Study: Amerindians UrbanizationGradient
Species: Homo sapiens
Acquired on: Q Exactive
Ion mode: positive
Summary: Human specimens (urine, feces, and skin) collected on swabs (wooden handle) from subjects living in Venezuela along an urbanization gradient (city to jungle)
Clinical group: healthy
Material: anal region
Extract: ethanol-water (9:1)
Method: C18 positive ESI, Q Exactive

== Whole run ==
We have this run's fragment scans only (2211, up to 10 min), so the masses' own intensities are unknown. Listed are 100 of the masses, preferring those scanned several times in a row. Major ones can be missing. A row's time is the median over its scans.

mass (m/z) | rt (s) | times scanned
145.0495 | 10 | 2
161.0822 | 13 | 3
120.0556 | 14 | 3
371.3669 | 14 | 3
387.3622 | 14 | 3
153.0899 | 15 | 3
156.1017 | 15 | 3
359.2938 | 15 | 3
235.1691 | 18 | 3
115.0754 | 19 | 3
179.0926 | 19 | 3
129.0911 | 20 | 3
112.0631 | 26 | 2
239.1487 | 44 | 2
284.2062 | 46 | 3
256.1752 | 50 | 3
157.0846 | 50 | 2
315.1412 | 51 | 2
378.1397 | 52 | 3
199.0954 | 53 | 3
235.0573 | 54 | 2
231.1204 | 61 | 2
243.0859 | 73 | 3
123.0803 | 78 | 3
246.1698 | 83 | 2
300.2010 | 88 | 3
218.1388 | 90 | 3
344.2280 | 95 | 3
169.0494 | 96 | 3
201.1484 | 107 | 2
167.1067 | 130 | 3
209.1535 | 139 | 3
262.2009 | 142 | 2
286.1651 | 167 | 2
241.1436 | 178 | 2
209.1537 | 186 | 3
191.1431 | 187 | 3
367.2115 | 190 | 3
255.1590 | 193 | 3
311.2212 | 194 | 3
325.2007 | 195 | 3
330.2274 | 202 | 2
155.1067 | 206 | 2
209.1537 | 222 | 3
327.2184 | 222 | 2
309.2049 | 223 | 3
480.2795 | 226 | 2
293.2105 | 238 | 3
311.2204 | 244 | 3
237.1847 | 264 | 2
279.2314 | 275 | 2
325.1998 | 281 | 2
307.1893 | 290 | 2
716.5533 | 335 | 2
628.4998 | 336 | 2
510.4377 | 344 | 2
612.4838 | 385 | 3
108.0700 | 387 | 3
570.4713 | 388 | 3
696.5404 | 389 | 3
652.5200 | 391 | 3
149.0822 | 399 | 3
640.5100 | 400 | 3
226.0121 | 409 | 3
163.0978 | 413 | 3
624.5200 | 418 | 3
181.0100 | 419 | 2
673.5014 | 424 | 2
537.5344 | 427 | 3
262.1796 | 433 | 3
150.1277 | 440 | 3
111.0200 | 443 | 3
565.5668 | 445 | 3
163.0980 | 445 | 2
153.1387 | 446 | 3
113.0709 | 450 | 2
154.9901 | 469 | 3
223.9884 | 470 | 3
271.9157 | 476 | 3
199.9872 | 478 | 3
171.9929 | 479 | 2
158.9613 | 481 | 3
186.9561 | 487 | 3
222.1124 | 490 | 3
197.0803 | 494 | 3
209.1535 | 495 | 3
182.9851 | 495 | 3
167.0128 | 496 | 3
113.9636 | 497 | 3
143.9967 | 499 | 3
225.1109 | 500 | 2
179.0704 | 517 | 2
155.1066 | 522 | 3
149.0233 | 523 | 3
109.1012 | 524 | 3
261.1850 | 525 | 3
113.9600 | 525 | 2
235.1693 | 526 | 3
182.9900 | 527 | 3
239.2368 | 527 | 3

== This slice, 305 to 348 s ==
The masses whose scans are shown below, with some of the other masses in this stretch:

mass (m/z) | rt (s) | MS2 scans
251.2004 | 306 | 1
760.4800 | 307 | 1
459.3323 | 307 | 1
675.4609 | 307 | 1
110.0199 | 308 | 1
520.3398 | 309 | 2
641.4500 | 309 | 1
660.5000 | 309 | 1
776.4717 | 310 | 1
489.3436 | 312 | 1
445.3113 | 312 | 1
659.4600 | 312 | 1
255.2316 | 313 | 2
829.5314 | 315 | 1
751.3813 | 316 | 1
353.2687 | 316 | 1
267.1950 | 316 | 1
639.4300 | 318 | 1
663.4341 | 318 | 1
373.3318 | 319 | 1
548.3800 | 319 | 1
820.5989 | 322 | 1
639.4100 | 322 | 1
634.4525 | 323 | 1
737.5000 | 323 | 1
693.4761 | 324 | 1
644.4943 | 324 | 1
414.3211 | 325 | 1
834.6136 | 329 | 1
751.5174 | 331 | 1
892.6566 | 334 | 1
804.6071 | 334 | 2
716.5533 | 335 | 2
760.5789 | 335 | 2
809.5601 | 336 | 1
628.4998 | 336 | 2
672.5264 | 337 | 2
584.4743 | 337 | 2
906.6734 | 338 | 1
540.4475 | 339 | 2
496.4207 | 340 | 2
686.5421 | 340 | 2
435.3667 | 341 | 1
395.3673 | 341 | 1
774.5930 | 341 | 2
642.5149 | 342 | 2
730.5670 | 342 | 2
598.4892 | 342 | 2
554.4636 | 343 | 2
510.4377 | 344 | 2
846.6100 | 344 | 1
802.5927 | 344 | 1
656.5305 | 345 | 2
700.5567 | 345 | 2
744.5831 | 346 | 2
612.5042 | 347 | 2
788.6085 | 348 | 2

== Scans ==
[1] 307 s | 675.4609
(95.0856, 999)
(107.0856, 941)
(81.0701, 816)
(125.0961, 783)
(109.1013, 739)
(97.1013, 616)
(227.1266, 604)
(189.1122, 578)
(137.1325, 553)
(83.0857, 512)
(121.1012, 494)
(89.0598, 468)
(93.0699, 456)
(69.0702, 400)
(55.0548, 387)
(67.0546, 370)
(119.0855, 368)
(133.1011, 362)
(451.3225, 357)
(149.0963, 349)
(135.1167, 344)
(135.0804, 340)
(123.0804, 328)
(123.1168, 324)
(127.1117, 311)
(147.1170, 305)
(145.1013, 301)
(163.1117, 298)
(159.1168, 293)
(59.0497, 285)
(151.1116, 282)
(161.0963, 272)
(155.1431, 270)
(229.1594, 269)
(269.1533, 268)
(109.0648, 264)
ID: Small ions: 109.1013 C8H13+, 107.0856 C8H11+, 97.1013 C7H13+, 95.0856 C7H11+, 81.0701 C6H9+.

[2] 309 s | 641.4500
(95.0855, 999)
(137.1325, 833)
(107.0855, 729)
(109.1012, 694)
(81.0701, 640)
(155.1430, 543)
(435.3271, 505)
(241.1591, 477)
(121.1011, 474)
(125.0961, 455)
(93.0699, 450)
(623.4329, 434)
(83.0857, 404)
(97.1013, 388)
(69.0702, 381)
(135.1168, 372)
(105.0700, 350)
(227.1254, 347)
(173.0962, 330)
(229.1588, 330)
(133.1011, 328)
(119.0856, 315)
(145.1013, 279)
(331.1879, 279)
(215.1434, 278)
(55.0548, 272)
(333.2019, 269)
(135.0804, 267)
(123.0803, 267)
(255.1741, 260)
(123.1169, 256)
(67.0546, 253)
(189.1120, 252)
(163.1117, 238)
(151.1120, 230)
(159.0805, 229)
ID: Small ions: 137.1325 C10H17+, 109.1012 C8H13+, 107.0855 C8H11+, 95.0855 C7H11+, 81.0701 C6H9+.

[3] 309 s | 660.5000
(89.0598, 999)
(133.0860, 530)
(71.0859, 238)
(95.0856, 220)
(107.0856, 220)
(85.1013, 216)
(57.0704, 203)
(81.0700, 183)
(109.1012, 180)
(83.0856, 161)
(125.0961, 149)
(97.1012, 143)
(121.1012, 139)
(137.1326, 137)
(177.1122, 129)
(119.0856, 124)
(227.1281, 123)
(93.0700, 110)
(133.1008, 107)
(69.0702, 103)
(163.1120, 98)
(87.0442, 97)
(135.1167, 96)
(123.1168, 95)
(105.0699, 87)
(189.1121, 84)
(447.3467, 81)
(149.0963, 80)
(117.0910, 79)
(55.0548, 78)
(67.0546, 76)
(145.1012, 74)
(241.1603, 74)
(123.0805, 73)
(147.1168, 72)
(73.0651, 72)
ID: Ion formula probably C34H71NNaO9+. Another ion of the same compound would help confirm this.

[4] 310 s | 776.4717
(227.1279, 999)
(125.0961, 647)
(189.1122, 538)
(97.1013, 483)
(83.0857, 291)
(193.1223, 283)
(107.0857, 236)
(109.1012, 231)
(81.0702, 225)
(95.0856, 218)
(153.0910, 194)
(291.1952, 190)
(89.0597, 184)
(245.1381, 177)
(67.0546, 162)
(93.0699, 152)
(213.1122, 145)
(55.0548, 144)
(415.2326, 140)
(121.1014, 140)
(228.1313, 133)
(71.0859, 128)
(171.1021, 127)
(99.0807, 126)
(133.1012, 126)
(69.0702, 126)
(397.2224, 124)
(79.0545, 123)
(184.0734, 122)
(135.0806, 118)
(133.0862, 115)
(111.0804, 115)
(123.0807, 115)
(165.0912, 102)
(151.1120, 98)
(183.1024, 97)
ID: Small ions: 109.1012 C8H13+, 107.0857 C8H11+, 97.1013 C7H13+, 83.0857 C6H11+, 81.0702 C6H9+.

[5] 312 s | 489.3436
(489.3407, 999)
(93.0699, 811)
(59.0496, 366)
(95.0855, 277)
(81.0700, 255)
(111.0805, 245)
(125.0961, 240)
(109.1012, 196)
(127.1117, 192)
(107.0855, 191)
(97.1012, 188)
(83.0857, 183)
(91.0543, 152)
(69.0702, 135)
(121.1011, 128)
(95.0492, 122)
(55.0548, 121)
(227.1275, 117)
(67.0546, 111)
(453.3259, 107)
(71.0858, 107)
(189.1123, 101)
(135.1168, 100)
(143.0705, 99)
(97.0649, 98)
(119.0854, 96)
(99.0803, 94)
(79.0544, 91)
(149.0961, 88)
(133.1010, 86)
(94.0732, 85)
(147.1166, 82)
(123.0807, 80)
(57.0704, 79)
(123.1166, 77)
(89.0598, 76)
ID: Ion formula probably C26H49O8+. Another ion of the same compound would help confirm this.

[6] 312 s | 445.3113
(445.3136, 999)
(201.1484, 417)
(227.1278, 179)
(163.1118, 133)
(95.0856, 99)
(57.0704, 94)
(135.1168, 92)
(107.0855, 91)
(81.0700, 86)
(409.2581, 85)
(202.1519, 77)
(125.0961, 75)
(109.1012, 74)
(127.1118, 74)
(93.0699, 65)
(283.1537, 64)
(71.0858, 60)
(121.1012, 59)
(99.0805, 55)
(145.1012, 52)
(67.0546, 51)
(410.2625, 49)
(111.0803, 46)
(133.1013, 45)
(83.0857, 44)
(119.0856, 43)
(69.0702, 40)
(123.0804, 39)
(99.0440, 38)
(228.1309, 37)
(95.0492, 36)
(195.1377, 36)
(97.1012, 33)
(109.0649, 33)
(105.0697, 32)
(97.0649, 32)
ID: C22H46NaO7+; most likely C22H46O7 as [M+Na]+. No structure assigned. Another ion of the same compound would help confirm this.

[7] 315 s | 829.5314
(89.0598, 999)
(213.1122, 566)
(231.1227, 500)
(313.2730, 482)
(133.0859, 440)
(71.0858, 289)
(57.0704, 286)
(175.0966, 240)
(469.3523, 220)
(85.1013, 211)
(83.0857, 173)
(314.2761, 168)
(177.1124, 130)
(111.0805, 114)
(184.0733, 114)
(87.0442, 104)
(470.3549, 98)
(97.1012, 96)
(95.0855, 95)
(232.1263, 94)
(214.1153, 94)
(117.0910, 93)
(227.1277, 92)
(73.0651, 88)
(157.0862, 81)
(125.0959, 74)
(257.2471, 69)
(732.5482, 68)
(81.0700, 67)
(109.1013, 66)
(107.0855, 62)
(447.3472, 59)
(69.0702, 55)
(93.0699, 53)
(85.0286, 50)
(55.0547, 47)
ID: Small ions: 89.0598 C4H9O2+, 85.1013 C6H13+, 83.0857 C6H11+, 71.0858 C5H11+, 57.0704 C4H9+. Possible markers: 89.0598 (polyethylene glycol unit).

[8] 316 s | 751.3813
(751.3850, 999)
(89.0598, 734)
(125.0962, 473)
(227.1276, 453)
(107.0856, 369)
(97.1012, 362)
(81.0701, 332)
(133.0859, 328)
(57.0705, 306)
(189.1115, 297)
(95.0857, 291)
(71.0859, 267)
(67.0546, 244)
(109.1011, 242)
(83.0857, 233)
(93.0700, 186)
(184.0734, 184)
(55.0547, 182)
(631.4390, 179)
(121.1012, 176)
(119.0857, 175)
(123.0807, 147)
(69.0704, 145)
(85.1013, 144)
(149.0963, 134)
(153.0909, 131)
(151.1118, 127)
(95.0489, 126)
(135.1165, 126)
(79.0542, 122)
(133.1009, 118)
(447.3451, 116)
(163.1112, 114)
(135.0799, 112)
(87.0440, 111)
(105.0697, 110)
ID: Small ions: 107.0856 C8H11+, 97.1012 C7H13+, 89.0598 C4H9O2+, 81.0701 C6H9+, 57.0705 C4H9+. Possible markers: 89.0598 (polyethylene glycol unit).

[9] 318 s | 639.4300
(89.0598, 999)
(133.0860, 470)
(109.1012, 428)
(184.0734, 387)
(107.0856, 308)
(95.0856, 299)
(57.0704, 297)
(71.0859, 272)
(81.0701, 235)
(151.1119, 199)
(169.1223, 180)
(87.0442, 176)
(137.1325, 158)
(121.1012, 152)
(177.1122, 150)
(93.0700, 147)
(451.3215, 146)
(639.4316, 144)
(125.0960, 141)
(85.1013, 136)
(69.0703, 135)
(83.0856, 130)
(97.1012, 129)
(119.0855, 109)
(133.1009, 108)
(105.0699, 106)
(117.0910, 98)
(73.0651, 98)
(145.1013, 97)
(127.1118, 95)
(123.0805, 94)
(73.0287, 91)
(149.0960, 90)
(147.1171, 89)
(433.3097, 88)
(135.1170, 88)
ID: Tentative formulas, best first: C32H63O12+ 0.33. Small ions: 109.1012 C8H13+, 107.0856 C8H11+, 95.0856 C7H11+, 89.0598 C4H9O2+, 57.0704 C4H9+. Possible markers: 89.0598 (polyethylene glycol unit).

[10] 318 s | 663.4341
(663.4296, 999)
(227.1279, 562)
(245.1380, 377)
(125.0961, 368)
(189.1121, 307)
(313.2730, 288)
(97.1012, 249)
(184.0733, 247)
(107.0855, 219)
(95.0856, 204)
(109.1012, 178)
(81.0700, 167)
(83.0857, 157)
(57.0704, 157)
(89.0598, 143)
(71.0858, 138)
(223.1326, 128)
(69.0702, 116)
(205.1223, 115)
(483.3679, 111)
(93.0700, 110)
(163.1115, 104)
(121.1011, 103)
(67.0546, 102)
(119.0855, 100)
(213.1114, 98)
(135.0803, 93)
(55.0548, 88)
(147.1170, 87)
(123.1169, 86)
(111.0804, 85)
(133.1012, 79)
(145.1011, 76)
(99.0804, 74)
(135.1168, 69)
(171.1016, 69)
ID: Tentative formulas, best first: C34H63O12+ 0.14. Small ions: 109.1012 C8H13+, 107.0855 C8H11+, 97.1012 C7H13+, 95.0856 C7H11+, 81.0700 C6H9+.

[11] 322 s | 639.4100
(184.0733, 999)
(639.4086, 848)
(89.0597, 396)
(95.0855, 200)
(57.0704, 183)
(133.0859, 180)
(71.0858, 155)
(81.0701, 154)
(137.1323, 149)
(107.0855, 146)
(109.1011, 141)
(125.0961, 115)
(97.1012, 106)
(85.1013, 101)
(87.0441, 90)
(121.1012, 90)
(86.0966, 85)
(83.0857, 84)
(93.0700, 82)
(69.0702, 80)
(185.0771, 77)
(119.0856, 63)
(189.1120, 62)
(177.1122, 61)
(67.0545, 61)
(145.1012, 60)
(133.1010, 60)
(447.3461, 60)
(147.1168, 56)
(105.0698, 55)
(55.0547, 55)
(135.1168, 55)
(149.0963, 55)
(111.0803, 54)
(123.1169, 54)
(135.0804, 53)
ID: Tentative formulas, best first: C35H59O10+ 0.71. Top candidate: [M+H]+ of C35H58O10. If C35H59O10+: fragments: 137.1323 C10H17+, 107.0855 C8H11+, 95.0855 C7H11+, 81.0701 C6H9+, 71.0858 C5H11+, 57.0704 C4H9+.

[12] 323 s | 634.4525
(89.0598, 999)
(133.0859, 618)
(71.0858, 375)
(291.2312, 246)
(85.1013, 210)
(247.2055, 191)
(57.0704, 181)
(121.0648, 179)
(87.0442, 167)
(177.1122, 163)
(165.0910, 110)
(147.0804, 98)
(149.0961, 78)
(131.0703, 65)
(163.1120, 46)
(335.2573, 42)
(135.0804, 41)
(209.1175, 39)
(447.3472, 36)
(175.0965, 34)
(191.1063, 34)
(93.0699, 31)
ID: Fragment formulas: 89.0598 C4H9O2+, 71.0858 C5H11+. Nonoxynol-9, C33H60O10, [M+NH4]+, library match (level 2). SMILES CCCCCCCCCc1ccc(OCCOCCOCCOCCOCCOCCOCCOCCOCCO)cc1. Belongs to Benzenoids > Phenol ethers.

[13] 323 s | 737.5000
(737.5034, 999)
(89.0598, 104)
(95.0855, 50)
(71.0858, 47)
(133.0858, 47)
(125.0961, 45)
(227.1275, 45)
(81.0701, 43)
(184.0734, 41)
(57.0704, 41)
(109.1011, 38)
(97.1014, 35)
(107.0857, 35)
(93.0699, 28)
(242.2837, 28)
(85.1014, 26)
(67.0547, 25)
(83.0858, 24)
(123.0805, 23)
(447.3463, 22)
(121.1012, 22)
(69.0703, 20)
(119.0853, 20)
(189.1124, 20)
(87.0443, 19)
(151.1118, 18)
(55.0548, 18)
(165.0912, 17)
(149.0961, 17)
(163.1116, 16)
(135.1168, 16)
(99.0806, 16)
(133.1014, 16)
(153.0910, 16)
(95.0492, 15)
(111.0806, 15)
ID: Small ions: 95.0855 C7H11+, 89.0598 C4H9O2+, 81.0701 C6H9+, 71.0858 C5H11+, 57.0704 C4H9+. Possible markers: 89.0598 (polyethylene glycol unit).

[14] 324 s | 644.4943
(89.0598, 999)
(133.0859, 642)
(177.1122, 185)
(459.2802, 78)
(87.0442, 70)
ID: Assigned product ions: 459.2802 C20H43O11+, 177.1122 C8H17O4+, 89.0598 C4H9O2+, 87.0442 C4H7O2+. C32H70NO11+; most likely C32H66O11 as [M+NH4]+. No structure assigned. Class: Organooxygen compounds.
Candidates for C32H66O11 [M+NH4]+, with the chance of each: CCCCCCCCCCCCOCCOCCOCCOCCOCCOCCOCCOCCOCCOCCO: 37%; CC(C)CC(C)CC(CC(C)C)OCCOCCOCCOCCOCCOCCOCCOCCOCCOCCO: 6%; CCCCCCCCCCC(C)OCCOCCOCCOCCOCCOCCOCCOCCOCCOCCO (in silico): 4%; something else: 53%

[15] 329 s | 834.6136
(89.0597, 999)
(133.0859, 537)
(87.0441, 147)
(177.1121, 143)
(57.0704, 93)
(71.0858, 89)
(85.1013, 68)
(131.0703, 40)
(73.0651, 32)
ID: Assigned product ions: 177.1121 C8H17O4+, 89.0597 C4H9O2+, 87.0441 C4H7O2+, 57.0704 C4H9+. Tentatively CCCCCCCCCCCCCOCCOCCOCCOCCOCCOCCOCCOCCOCCOCCOCCOCCOCCOCCO or a related isomer (C41H84O15, [M+NH4]+). Class: Organooxygen compounds.
Candidates for C41H84O15 [M+NH4]+, with the chance of each: CCCCCCCCCCCCCOCCOCCOCCOCCOCCOCCOCCOCCOCCOCCOCCOCCOCCOCCO: 37%; CC(C)CCCCCCCCCCOCCOCCOCCOCCOCCOCCOCCOCCOCCOCCOCCOCCOCCOCCO: 5%; something else: 58%

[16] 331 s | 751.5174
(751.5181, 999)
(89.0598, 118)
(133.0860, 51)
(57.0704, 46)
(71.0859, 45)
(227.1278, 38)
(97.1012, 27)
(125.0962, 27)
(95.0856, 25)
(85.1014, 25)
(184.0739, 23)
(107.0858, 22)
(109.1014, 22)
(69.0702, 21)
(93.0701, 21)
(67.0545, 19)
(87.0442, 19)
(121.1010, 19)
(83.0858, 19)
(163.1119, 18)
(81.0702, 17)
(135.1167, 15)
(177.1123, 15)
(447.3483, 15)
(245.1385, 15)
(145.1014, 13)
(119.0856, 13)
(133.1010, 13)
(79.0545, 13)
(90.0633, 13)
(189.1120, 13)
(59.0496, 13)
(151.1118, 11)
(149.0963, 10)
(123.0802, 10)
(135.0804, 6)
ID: C37H76NaO13+; most likely C37H76O13 as [M+Na]+. No structure assigned. Another ion of the same compound would help confirm this.

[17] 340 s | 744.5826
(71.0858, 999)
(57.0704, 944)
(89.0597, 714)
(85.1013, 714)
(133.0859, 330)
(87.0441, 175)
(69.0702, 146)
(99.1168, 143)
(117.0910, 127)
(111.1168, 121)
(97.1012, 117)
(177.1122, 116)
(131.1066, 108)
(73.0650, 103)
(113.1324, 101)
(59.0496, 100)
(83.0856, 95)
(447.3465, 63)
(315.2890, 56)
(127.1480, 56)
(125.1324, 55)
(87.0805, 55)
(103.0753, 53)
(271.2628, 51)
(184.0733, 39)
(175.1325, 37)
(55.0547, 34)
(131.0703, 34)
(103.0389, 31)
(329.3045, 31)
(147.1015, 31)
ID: C38H82NO12+; most likely C38H78O12 as [M+NH4]+. No structure assigned. Class: Organooxygen compounds.
Candidates for C38H78O12 [M+NH4]+, with the chance of each: CCCCCCCCCCCCOCC(C)OCC(C)OCC(C)OCC(C)OCCOCCOCCOCCOCCOCCOCCO (in silico): 15%; something else: 85%

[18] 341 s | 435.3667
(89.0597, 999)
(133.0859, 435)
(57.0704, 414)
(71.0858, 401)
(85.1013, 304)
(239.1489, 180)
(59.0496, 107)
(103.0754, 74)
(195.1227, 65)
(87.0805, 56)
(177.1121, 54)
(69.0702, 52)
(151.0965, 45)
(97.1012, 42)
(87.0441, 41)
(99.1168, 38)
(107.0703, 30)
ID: Peaks explained: 239.1489 C10H23O6+, 103.0754 C5H11O2+, 85.1013 C6H13+, 71.0858 C5H11+, 59.0496 C3H7O+, 57.0704 C4H9+. Tentatively CCCCCCCCCCCCCCOCCOCCOCCOCCOCCO or a related isomer (C24H50O6, [M+H]+). Class: Organooxygen compounds.

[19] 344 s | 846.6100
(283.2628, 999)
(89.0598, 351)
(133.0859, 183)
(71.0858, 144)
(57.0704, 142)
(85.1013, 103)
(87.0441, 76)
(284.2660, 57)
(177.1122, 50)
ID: Peaks explained: 283.2628 C18H35O2+, 89.0598 C4H9O2+. Likely CCCCCCCCCCCCCCCC(=O)OCCOCCOCCOCCOCCOCCOCCOCCOCCOCCOCCOCCOCCO or a close isomer (C42H84O15, [M+NH4]+).

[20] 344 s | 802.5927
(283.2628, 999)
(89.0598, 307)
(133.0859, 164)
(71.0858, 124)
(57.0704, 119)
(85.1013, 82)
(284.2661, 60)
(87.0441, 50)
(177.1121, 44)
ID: Assigned ions: 283.2628 C18H35O2+, 89.0598 C4H9O2+, 71.0858 C5H11+, 57.0704 C4H9+. Likely CCCCCCCCCCCCCCCC(=O)OCCOCCOCCOCCOCCOCCOCCOCCOCCOCCOCCOCCO or a close isomer (C40H80O14, [M+NH4]+). Class: Fatty Acyls.

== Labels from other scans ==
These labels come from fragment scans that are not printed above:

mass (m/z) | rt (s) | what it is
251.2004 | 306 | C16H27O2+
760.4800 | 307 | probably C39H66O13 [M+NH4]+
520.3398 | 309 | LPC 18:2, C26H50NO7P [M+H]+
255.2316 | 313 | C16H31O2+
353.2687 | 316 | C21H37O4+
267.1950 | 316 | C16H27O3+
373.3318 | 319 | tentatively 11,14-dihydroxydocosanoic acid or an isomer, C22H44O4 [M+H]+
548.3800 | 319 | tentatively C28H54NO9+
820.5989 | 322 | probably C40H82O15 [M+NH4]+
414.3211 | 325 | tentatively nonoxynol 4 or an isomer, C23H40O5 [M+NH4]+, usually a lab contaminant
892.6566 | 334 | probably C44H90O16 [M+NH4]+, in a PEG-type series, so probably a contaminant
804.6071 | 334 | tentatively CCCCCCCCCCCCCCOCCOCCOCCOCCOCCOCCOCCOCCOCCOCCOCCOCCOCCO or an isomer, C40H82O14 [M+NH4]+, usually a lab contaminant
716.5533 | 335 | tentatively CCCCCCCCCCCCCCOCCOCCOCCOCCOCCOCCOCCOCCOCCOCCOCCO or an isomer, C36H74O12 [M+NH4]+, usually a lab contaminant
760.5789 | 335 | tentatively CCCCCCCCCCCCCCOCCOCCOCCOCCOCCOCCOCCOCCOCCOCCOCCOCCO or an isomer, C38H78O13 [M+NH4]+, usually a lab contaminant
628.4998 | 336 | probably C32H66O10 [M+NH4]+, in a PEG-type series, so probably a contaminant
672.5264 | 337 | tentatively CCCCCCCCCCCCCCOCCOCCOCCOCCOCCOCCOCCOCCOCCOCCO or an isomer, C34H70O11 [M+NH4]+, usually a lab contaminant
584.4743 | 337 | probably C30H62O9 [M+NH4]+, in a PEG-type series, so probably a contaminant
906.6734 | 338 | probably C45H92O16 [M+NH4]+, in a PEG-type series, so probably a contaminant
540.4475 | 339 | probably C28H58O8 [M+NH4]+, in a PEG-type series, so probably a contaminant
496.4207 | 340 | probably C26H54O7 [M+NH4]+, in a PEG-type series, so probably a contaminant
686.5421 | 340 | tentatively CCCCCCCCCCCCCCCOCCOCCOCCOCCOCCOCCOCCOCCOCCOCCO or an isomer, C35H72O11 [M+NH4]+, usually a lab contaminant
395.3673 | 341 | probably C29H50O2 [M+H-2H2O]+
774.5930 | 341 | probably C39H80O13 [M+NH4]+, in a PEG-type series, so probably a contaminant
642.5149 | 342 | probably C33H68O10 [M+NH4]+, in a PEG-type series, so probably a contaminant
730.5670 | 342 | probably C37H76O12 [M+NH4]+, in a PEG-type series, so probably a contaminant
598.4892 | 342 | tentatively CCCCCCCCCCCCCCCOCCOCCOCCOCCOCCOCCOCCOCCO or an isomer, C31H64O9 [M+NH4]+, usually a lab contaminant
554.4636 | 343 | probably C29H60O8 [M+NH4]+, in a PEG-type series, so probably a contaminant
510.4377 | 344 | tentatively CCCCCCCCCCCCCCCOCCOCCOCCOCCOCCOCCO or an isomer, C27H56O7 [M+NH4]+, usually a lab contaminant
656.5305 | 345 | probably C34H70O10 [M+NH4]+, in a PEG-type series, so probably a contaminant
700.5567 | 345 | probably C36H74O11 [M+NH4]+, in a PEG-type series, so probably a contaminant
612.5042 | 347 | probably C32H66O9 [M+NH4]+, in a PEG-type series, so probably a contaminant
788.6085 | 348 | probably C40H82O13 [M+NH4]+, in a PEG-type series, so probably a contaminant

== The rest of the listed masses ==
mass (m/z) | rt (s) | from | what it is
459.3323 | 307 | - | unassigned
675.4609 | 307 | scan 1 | unassigned
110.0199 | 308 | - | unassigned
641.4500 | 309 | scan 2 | unassigned
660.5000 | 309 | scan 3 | tentatively C34H71NNaO9+
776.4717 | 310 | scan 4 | unassigned
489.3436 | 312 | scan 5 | tentatively C26H49O8+
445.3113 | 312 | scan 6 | probably C22H46O7 [M+Na]+
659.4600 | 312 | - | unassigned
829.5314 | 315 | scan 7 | unassigned
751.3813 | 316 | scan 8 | unassigned
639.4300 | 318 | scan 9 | unassigned
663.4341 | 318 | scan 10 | unassigned
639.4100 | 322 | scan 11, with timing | probably [M+Na]+ of the molecule that gives 634.4525 (putatively Nonoxynol-9), usually a lab contaminant
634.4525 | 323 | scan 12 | putatively Nonoxynol-9, C33H60O10 [M+NH4]+, usually a lab contaminant
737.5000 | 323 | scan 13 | unassigned
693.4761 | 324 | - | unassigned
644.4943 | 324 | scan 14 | probably C32H66O11 [M+NH4]+
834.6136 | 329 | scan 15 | tentatively CCCCCCCCCCCCCOCCOCCOCCOCCOCCOCCOCCOCCOCCOCCOCCOCCOCCOCCO or an isomer, C41H84O15 [M+NH4]+, usually a lab contaminant
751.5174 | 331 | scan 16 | probably C37H76O13 [M+Na]+
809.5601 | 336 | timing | probably [M+Na]+ of the molecule that gives 804.6071 (C40H82O14), usually a lab contaminant
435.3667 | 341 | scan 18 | tentatively CCCCCCCCCCCCCCOCCOCCOCCOCCOCCO or an isomer, C24H50O6 [M+H]+, usually a lab contaminant
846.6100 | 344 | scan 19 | likely CCCCCCCCCCCCCCCC(=O)OCCOCCOCCOCCOCCOCCOCCOCCOCCOCCOCCOCCOCCO or an isomer, C42H84O15 [M+NH4]+, usually a lab contaminant
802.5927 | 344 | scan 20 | likely CCCCCCCCCCCCCCCC(=O)OCCOCCOCCOCCOCCOCCOCCOCCOCCOCCOCCOCCO or an isomer, C40H80O14 [M+NH4]+, usually a lab contaminant
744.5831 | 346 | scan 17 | probably C38H78O12 [M+NH4]+, in a PEG-type series, so probably a contaminant

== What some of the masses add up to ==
- At 323 s, 2 masses probably come from one molecule, putatively Nonoxynol-9 (C33H60O10), usually a lab contaminant: 634.4525 [M+NH4]+ and 639.4100 [M+Na]+.
- At 334 s, 2 masses probably come from one molecule, tentatively CCCCCCCCCCCCCCOCCOCCOCCOCCOCCOCCOCCOCCOCCOCCOCCOCCOCCO or an isomer (C40H82O14), usually a lab contaminant: 804.6071 [M+NH4]+ and 809.5601 [M+Na]+.